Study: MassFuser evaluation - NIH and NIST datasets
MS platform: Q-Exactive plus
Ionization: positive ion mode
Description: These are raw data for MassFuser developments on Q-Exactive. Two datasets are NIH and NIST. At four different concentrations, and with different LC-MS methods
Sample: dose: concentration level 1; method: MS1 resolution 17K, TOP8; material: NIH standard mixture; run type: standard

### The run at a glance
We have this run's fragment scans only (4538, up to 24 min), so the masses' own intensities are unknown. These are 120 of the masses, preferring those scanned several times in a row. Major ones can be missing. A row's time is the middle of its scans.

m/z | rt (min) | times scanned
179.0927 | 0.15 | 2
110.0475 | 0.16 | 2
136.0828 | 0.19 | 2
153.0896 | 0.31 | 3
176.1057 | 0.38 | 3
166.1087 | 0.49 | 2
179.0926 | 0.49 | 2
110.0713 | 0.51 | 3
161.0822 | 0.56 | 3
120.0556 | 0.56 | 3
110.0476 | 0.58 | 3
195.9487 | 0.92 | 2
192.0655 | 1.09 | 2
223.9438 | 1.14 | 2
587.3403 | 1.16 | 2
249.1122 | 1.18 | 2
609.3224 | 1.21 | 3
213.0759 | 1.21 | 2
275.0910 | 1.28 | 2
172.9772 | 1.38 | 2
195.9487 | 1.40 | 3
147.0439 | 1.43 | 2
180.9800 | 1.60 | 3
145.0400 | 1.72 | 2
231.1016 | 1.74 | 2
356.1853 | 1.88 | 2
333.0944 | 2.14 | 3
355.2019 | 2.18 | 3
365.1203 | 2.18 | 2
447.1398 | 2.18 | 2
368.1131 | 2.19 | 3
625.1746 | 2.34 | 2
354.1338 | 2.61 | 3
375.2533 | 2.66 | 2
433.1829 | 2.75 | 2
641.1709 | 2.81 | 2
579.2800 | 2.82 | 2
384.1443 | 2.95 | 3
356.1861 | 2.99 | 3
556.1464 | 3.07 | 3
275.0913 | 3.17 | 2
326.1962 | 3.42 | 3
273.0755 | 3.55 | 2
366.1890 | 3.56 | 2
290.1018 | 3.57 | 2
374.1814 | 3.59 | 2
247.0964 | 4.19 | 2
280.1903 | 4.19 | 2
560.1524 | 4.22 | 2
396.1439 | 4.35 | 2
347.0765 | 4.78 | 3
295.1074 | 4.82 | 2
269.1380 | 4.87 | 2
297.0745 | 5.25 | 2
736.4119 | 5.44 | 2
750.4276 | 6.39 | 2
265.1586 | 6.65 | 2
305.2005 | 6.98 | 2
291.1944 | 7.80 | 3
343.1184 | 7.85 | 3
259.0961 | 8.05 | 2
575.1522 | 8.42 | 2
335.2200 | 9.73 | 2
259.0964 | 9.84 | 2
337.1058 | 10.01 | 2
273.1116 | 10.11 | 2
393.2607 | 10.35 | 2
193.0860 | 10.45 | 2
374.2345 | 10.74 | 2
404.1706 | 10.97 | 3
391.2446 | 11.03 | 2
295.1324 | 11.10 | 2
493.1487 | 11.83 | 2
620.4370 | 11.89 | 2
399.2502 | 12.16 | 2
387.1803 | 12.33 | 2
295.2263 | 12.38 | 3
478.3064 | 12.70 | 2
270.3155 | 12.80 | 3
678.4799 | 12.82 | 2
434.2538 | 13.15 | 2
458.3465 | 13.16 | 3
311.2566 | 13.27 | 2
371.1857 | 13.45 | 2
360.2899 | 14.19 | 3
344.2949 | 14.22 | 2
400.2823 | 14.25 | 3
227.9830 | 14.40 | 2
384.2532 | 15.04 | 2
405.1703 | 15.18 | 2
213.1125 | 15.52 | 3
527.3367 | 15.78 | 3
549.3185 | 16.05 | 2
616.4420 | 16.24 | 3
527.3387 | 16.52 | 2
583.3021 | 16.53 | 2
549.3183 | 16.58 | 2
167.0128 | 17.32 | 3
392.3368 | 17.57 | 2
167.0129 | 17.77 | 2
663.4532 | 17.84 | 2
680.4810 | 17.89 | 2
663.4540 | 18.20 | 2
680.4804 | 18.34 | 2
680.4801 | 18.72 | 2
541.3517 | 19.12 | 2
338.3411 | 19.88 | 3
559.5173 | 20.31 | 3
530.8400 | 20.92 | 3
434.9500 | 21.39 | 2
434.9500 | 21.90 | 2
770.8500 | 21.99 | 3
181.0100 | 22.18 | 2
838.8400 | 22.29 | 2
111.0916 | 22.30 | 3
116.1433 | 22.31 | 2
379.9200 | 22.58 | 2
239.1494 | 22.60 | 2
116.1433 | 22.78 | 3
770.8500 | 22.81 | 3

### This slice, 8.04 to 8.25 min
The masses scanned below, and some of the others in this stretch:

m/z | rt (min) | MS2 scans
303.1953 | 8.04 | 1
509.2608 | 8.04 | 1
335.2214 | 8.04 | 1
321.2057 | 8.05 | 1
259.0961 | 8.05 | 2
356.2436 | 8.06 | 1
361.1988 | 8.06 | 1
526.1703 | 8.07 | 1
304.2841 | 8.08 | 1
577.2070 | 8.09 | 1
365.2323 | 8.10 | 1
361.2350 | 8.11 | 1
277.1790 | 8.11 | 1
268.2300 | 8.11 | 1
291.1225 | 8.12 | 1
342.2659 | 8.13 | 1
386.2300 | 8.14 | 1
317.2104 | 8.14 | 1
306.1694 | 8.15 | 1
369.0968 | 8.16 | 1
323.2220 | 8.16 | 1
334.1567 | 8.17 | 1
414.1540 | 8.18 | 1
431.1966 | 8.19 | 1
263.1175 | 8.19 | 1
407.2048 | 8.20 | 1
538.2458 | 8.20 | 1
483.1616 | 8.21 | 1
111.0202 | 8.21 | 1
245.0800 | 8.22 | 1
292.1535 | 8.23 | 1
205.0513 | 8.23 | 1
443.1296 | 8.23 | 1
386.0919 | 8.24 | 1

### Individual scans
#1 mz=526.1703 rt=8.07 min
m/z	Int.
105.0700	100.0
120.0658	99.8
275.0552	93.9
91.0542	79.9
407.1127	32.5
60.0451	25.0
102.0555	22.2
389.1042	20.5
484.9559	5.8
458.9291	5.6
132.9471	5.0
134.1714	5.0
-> Formula candidates: C27H28NO10+ 0.83. Assuming C27H28NO10+: assigned ions: 407.1127 C23H19O7+, 275.0552 C14H11O6+, 120.0658 C4H10NO3+, 105.0700 C8H9+, 102.0555 C4H8NO2+, 91.0542 C7H7+, 60.0451 C2H6NO+.

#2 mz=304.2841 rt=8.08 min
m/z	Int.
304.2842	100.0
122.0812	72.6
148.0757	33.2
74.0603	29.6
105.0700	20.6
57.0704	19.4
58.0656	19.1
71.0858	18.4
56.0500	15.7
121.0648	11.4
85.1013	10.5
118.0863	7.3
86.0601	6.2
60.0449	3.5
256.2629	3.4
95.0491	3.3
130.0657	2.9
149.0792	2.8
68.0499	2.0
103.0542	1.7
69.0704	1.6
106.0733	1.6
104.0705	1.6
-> Formula candidates: C17H38NO3+ 0.78. Assuming C17H38NO3+: assigned product ions: 256.2629 C16H34NO+, 105.0700 C8H9+, 95.0491 C6H7O+, 85.1013 C6H13+, 71.0858 C5H11+, 57.0704 C4H9+.

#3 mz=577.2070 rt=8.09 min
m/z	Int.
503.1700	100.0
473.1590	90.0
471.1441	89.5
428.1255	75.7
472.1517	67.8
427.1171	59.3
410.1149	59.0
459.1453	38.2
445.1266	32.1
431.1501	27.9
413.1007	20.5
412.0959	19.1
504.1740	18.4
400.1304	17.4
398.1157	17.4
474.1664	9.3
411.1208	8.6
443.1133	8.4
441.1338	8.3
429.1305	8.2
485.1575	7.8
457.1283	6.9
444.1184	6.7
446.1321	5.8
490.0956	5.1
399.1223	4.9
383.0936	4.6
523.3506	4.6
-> Precursor loses C6H10O4 to 431.1501. Formula candidates: C32H33O10+ 0.77. Top candidate: [M+H]+ of C32H32O10. Assuming C32H33O10+: assigned product ions: 503.1700 C29H27O8+, 485.1575 C29H25O7+, 473.1590 C28H25O7+, 471.1441 C28H23O7+, 459.1453 C27H23O7+, 457.1283 C27H21O7+, 445.1266 C26H21O7+, 443.1133 C26H19O7+, 441.1338 C27H21O6+, 431.1501 C26H23O6+, 427.1171 C26H19O6+, 413.1007 C25H17O6+, 399.1223 C25H19O5+.

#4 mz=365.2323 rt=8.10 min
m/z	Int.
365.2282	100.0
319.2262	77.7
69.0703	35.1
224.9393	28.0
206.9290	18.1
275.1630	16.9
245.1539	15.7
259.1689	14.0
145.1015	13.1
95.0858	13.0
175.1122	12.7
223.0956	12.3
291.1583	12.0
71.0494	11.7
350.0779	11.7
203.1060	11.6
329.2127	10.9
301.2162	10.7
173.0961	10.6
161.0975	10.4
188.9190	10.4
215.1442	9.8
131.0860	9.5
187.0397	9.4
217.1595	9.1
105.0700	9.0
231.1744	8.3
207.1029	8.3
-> Precursor loses CH2O2 to 319.2262, CH2O2 + H2O to 301.2162. By mass alone: 145.1015 C11H13+, 131.0860 C10H11+, 105.0700 C8H9+, 95.0858 C7H11+, 71.0494 C4H7O+, 69.0703 C5H9+.

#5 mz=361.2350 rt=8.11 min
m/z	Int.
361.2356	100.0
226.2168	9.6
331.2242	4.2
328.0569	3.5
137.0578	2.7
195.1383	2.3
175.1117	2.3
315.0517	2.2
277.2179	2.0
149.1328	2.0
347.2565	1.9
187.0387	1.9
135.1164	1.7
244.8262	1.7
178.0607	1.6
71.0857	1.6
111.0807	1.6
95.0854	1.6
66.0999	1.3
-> Ion formula probably C20H34NaO4+. This scan alone may not settle the call.

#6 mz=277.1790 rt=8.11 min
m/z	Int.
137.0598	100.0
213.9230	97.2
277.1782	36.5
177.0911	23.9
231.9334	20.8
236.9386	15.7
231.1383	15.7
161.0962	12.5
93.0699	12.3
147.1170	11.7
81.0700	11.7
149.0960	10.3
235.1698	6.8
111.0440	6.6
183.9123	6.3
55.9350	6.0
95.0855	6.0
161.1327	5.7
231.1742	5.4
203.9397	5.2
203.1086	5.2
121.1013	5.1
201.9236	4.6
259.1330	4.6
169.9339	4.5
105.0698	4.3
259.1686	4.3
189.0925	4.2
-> Ion formula probably C17H25O3+.
Fragment ions: 81.0700 = C6H9+ | 93.0699 = C7H9+ | 95.0855 = C7H11+ | 105.0698 = C8H9+ | 111.0440 = C6H7O2+ | 121.1013 = C9H13+ | 137.0598 = C8H9O2+ | 147.1170 = C11H15+ | 149.0960 = C10H13O+ | 161.0962 = C11H13O+ | 161.1327 = C12H17+ | 177.0911 = C11H13O2+ | 231.1383 = C15H19O2+ | 231.1742 = C16H23O+ | 235.1698 = C15H23O2+ | 259.1686 = C17H23O2+ | 277.1782 = precursor
Structure candidates for C17H24O3 [M+H]+, most likely first: shogaol, CCCCCC=CC(=O)CCc1ccc(O)c(OC)c1, p=20% | none of these, p=80%

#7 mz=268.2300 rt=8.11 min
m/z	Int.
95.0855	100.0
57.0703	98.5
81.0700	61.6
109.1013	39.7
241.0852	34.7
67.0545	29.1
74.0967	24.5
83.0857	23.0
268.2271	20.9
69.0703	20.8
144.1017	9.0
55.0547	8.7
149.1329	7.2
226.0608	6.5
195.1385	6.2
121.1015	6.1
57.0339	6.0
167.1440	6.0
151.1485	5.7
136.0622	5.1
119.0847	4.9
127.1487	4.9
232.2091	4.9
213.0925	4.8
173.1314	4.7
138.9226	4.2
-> By mass alone: 67.0545 C5H7+, 57.0703 C4H9+, 57.0339 C3H5O+, 55.0547 C4H7+.

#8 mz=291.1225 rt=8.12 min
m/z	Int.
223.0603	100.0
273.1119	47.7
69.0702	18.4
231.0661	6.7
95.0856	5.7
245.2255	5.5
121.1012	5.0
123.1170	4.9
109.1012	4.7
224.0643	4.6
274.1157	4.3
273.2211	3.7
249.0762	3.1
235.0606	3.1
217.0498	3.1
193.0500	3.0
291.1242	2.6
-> Ion C16H19O5+, likely [M+H]+ of C16H18O5; structure open.
Fragment ions: 69.0702 = C5H9+ | 95.0856 = C7H11+ | 109.1012 = C8H13+ | 121.1012 = C9H13+ | 123.1170 = C9H15+ | 223.0603 = C11H11O5+ | 231.0661 = C13H11O4+ | 273.1119 = C16H17O4+ | 291.1242 = precursor

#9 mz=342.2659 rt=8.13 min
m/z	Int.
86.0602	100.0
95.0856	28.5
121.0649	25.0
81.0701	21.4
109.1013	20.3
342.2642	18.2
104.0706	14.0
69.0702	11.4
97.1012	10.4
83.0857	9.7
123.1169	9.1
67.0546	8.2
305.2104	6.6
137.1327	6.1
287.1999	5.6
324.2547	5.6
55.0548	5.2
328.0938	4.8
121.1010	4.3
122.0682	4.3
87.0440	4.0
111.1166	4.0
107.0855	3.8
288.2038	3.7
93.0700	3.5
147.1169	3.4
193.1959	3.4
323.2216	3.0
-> Ion formula probably C19H36NO4+.
Fragment ions: 55.0548 = C4H7+ | 67.0546 = C5H7+ | 69.0702 = C5H9+ | 81.0701 = C6H9+ | 83.0857 = C6H11+ | 86.0602 = C4H8NO+ | 87.0440 = C4H7O2+ | 95.0856 = C7H11+ | 97.1012 = C7H13+ | 104.0706 = C4H10NO2+ | 109.1013 = C8H13+ | 121.0649 = C8H9O+ | 121.1010 = C9H13+ | 123.1169 = C9H15+ | 137.1327 = C10H17+ | 324.2547 = C19H34NO3+ | 342.2642 = precursor

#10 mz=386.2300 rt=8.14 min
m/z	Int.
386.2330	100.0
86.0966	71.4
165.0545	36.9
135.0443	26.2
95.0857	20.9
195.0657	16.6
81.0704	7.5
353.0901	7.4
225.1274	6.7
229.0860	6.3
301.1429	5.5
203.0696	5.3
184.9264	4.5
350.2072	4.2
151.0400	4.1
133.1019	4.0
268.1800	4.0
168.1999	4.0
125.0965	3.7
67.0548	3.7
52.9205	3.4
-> Ion formula probably C23H32NO4+.
Fragment ions: 67.0548 = C5H7+ | 81.0704 = C6H9+ | 86.0966 = C5H12N+ | 95.0857 = C7H11+ | 125.0965 = C8H13O+ | 133.1019 = C10H13+ | 135.0443 = C8H7O2+ | 151.0400 = C8H7O3+ | 165.0545 = C9H9O3+ | 195.0657 = C10H11O4+ | 203.0696 = C12H11O3+ | 225.1274 = C16H17O+ | 229.0860 = C14H13O3+ | 301.1429 = C18H21O4+ | 386.2330 = precursor

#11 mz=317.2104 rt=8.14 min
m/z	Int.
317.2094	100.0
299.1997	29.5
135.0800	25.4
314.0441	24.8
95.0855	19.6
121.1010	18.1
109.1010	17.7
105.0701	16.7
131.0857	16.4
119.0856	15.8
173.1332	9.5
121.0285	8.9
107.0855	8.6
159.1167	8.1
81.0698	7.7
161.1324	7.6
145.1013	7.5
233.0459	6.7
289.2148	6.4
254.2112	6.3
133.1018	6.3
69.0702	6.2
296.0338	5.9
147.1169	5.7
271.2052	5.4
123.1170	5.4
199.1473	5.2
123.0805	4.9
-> Ion C20H29O3+, likely [M+H]+ of C20H28O3; structure open.
Fragment ions: 69.0702 = C5H9+ | 81.0698 = C6H9+ | 95.0855 = C7H11+ | 105.0701 = C8H9+ | 107.0855 = C8H11+ | 109.1010 = C8H13+ | 119.0856 = C9H11+ | 121.0285 = C7H5O2+ | 121.1010 = C9H13+ | 123.0805 = C8H11O+ | 123.1170 = C9H15+ | 131.0857 = C10H11+ | 133.1018 = C10H13+ | 135.0800 = C9H11O+ | 145.1013 = C11H13+ | 147.1169 = C11H15+ | 159.1167 = C12H15+ | 161.1324 = C12H17+ | 173.1332 = C13H17+ | 199.1473 = C15H19+ | 271.2052 = C19H27O+ | 299.1997 = C20H27O2+ | 317.2094 = precursor

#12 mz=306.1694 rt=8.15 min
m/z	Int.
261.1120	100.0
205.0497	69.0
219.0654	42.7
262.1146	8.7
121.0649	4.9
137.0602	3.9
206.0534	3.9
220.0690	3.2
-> The ion is C17H24NO4+.
Fragment ions: 121.0649 = C8H9O+ | 205.0497 = C11H9O4+ | 219.0654 = C12H11O4+ | 261.1120 = C15H17O4+

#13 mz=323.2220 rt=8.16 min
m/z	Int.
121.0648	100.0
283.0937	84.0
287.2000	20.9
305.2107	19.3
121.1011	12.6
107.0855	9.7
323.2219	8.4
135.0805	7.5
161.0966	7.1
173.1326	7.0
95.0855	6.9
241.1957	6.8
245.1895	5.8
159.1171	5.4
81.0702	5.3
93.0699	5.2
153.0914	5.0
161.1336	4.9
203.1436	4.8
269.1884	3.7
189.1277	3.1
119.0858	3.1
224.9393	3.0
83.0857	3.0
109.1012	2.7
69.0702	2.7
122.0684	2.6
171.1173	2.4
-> The ion is C19H31O4+.
Fragment ions: 81.0702 = C6H9+ | 93.0699 = C7H9+ | 95.0855 = C7H11+ | 107.0855 = C8H11+ | 121.0648 = C8H9O+ | 121.1011 = C9H13+ | 135.0805 = C9H11O+ | 153.0914 = C9H13O2+ | 159.1171 = C12H15+ | 161.0966 = C11H13O+ | 173.1326 = C13H17+ | 203.1436 = C14H19O+ | 241.1957 = C18H25+ | 245.1895 = C17H25O+ | 287.2000 = C19H27O2+ | 305.2107 = C19H29O3+ | 323.2219 = precursor

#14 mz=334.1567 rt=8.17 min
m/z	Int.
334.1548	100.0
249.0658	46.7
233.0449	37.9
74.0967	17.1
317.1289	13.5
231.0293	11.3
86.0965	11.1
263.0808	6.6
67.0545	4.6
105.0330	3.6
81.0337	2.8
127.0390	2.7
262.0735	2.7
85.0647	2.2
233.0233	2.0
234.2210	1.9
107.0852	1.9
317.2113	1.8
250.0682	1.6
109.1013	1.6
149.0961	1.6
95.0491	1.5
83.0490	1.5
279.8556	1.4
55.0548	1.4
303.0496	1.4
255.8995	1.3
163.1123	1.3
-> Ion C20H20N3O2+, likely [M+H]+ of C20H19N3O2; structure open.
Fragment ions: 67.0545 = C5H7+ | 74.0967 = C4H12N+ | 81.0337 = C5H5O+ | 85.0647 = C5H9O+ | 86.0965 = C5H12N+ | 105.0330 = C7H5O+ | 249.0658 = C15H9N2O2+ | 263.0808 = C16H11N2O2+ | 317.1289 = C20H17N2O2+ | 334.1548 = precursor
Structure candidates for C20H19N3O2 [M+H]+, most likely first: CC(C)CC1NC(=O)c2ccccc2-n2c1nc1ccccc1c2=O, p=14% | CCCCC1NC(=O)c2ccccc2-n2c1nc1ccccc1c2=O, p=4% | CCCC1COC2(N1)c1ccccc1-n1c2nc2ccccc2c1=O, p=3% | CCC(C)C1NC(=O)c2ccccc2-n2c1nc1ccccc1c2=O (in silico), p=3% | none of these, p=76%

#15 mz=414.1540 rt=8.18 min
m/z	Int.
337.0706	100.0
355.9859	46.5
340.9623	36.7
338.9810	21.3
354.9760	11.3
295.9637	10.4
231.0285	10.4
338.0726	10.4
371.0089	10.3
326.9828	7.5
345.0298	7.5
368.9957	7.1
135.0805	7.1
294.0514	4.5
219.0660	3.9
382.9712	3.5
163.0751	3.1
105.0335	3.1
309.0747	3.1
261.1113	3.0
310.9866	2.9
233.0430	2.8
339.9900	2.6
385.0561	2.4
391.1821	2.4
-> Ion formula probably C22H24NO7+. Another ion of the same compound would help confirm this. Much of the strong signal is not assigned to this ion.

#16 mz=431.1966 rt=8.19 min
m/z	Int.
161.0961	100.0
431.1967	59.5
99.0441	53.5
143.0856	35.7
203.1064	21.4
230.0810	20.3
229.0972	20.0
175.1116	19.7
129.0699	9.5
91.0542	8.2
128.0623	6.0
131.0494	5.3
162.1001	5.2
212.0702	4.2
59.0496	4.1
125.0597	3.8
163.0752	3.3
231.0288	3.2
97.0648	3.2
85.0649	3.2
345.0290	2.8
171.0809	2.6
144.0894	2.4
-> Formula candidates: C26H27N2O4+ 0.70. Top candidate: [M+H]+ of C26H26N2O4. Assuming C26H27N2O4+: assigned product ions: 230.0810 C13H12NO3+, 229.0972 C13H13N2O2+, 212.0702 C13H10NO2+, 203.1064 C13H15O2+, 175.1116 C12H15O+, 161.0961 C11H13O+, 143.0856 C11H11+, 131.0494 C9H7O+, 129.0699 C10H9+, 99.0441 C5H7O2+, 91.0542 C7H7+, 59.0496 C3H7O+.

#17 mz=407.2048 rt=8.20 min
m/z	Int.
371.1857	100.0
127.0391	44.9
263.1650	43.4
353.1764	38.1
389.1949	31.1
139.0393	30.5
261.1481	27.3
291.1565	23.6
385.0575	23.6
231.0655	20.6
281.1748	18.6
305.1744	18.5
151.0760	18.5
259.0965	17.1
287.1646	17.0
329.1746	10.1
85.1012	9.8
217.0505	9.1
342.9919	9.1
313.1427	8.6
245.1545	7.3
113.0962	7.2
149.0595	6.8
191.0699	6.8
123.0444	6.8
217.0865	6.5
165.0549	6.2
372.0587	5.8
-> Ion C22H31O7+, likely [M+H]+ of C22H30O7; structure open.
Fragment ions: 85.1012 = C6H13+ | 113.0962 = C7H13O+ | 123.0444 = C7H7O2+ | 127.0391 = C6H7O3+ | 139.0393 = C7H7O3+ | 149.0595 = C9H9O2+ | 151.0760 = C9H11O2+ | 165.0549 = C9H9O3+ | 191.0699 = C11H11O3+ | 217.0505 = C12H9O4+ | 217.0865 = C13H13O3+ | 231.0655 = C13H11O4+ | 245.1545 = C16H21O2+ | 259.0965 = C15H15O4+ | 261.1481 = C16H21O3+ | 263.1650 = C16H23O3+ | 281.1748 = C16H25O4+ | 287.1646 = C18H23O3+ | 305.1744 = C18H25O4+ | 313.1427 = C19H21O4+ | 329.1746 = C20H25O4+ | 353.1764 = C22H25O4+ | 371.1857 = C22H27O5+ | 389.1949 = C22H29O6+
Structure candidates for C22H30O7 [M+H]+, most likely first: Trichopsistide B, CCCCCCC1OC23CCC(O)C4(O)Oc5cc(C)oc(=O)c5C(CC1O2)C34, p=15% | none of these, p=85%

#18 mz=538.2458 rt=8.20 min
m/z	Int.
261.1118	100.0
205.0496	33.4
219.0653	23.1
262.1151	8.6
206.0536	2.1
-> [2M+NH4]+, C15H16O4, C=CC(C)(C)c1cc2ccc(OC)c(O)c2oc1=O, 8-hydroxy-7-methoxy-3-(2-methylbut-3-en-2-yl)chromen-2-one [level 2]. Class: Phenylpropanoids and polyketides / Coumarins and derivatives.
Fragment ions: 205.0496 = C11H9O4+ | 219.0653 = C12H11O4+ | 261.1118 = C15H17O4+

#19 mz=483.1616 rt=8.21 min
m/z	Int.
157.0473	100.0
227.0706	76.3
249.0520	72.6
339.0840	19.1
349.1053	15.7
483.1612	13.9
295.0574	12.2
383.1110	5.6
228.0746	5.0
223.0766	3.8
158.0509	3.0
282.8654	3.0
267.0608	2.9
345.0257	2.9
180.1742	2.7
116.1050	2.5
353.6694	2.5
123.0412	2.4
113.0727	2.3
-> Ion C24H28NaO9+, likely [M+Na]+ of C24H28O9; structure open. Class: Coumarins and derivatives.
Fragment ions: 157.0473 = C5H10NaO4+ | 227.0706 = C14H11O3+ | 249.0520 = C14H10NaO3+ | 295.0574 = C15H12NaO5+ | 339.0840 = C17H16NaO6+ | 349.1053 = C19H18NaO5+ | 483.1612 = precursor

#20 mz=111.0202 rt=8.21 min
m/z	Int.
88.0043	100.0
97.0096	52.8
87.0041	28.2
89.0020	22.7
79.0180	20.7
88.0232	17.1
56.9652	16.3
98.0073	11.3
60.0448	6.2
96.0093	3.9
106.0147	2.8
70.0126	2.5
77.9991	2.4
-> Unassigned.

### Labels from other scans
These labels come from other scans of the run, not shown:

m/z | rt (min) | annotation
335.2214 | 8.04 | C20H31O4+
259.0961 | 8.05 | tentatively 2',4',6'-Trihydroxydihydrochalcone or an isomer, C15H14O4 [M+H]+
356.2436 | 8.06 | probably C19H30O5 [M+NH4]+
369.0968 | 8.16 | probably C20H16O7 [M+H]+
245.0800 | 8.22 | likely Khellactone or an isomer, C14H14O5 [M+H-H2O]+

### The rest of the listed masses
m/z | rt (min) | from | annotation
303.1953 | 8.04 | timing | probably [M+H-2H2O]+ of the molecule that gives 356.2436 (C19H30O5)
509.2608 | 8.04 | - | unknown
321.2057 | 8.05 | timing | probably [M+H-H2O]+ of the molecule that gives 356.2436 (C19H30O5)
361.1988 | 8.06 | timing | probably [M+Na]+ of the molecule that gives 356.2436 (C19H30O5)
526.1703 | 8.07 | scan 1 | unknown
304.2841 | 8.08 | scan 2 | unknown
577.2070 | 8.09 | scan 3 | unknown
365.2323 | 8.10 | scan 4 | unknown
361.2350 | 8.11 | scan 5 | tentatively C20H34NaO4+
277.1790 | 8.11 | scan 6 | tentatively C17H25O3+
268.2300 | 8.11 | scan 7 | unknown
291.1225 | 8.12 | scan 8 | probably C16H18O5 [M+H]+
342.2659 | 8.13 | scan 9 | tentatively C19H36NO4+
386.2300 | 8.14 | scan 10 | tentatively C23H32NO4+
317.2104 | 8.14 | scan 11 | probably C20H28O3 [M+H]+
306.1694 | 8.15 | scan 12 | C17H24NO4+
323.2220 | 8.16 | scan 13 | C19H31O4+
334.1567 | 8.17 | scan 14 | probably C20H19N3O2 [M+H]+
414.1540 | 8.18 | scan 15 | tentatively C22H24NO7+ (the spectrum may be mixed)
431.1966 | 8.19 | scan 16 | unknown
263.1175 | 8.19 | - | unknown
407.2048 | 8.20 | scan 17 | probably C22H30O7 [M+H]+
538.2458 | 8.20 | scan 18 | putatively 8-hydroxy-7-methoxy-3-(2-methylbut-3-en-2-yl)chromen-2-one, C15H16O4 [2M+NH4]+
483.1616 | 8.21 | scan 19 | probably C24H28O9 [M+Na]+
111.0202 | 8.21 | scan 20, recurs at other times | unknown (perhaps background, or a peak's tail)
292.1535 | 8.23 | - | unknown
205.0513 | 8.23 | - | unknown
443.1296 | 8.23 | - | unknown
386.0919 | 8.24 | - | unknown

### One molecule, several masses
- At 8.06 min, 4 masses probably come from one molecule, C19H30O5: 356.2436 [M+NH4]+, 361.1988 [M+Na]+, 321.2057 [M+H-H2O]+ and 303.1953 [M+H-2H2O]+.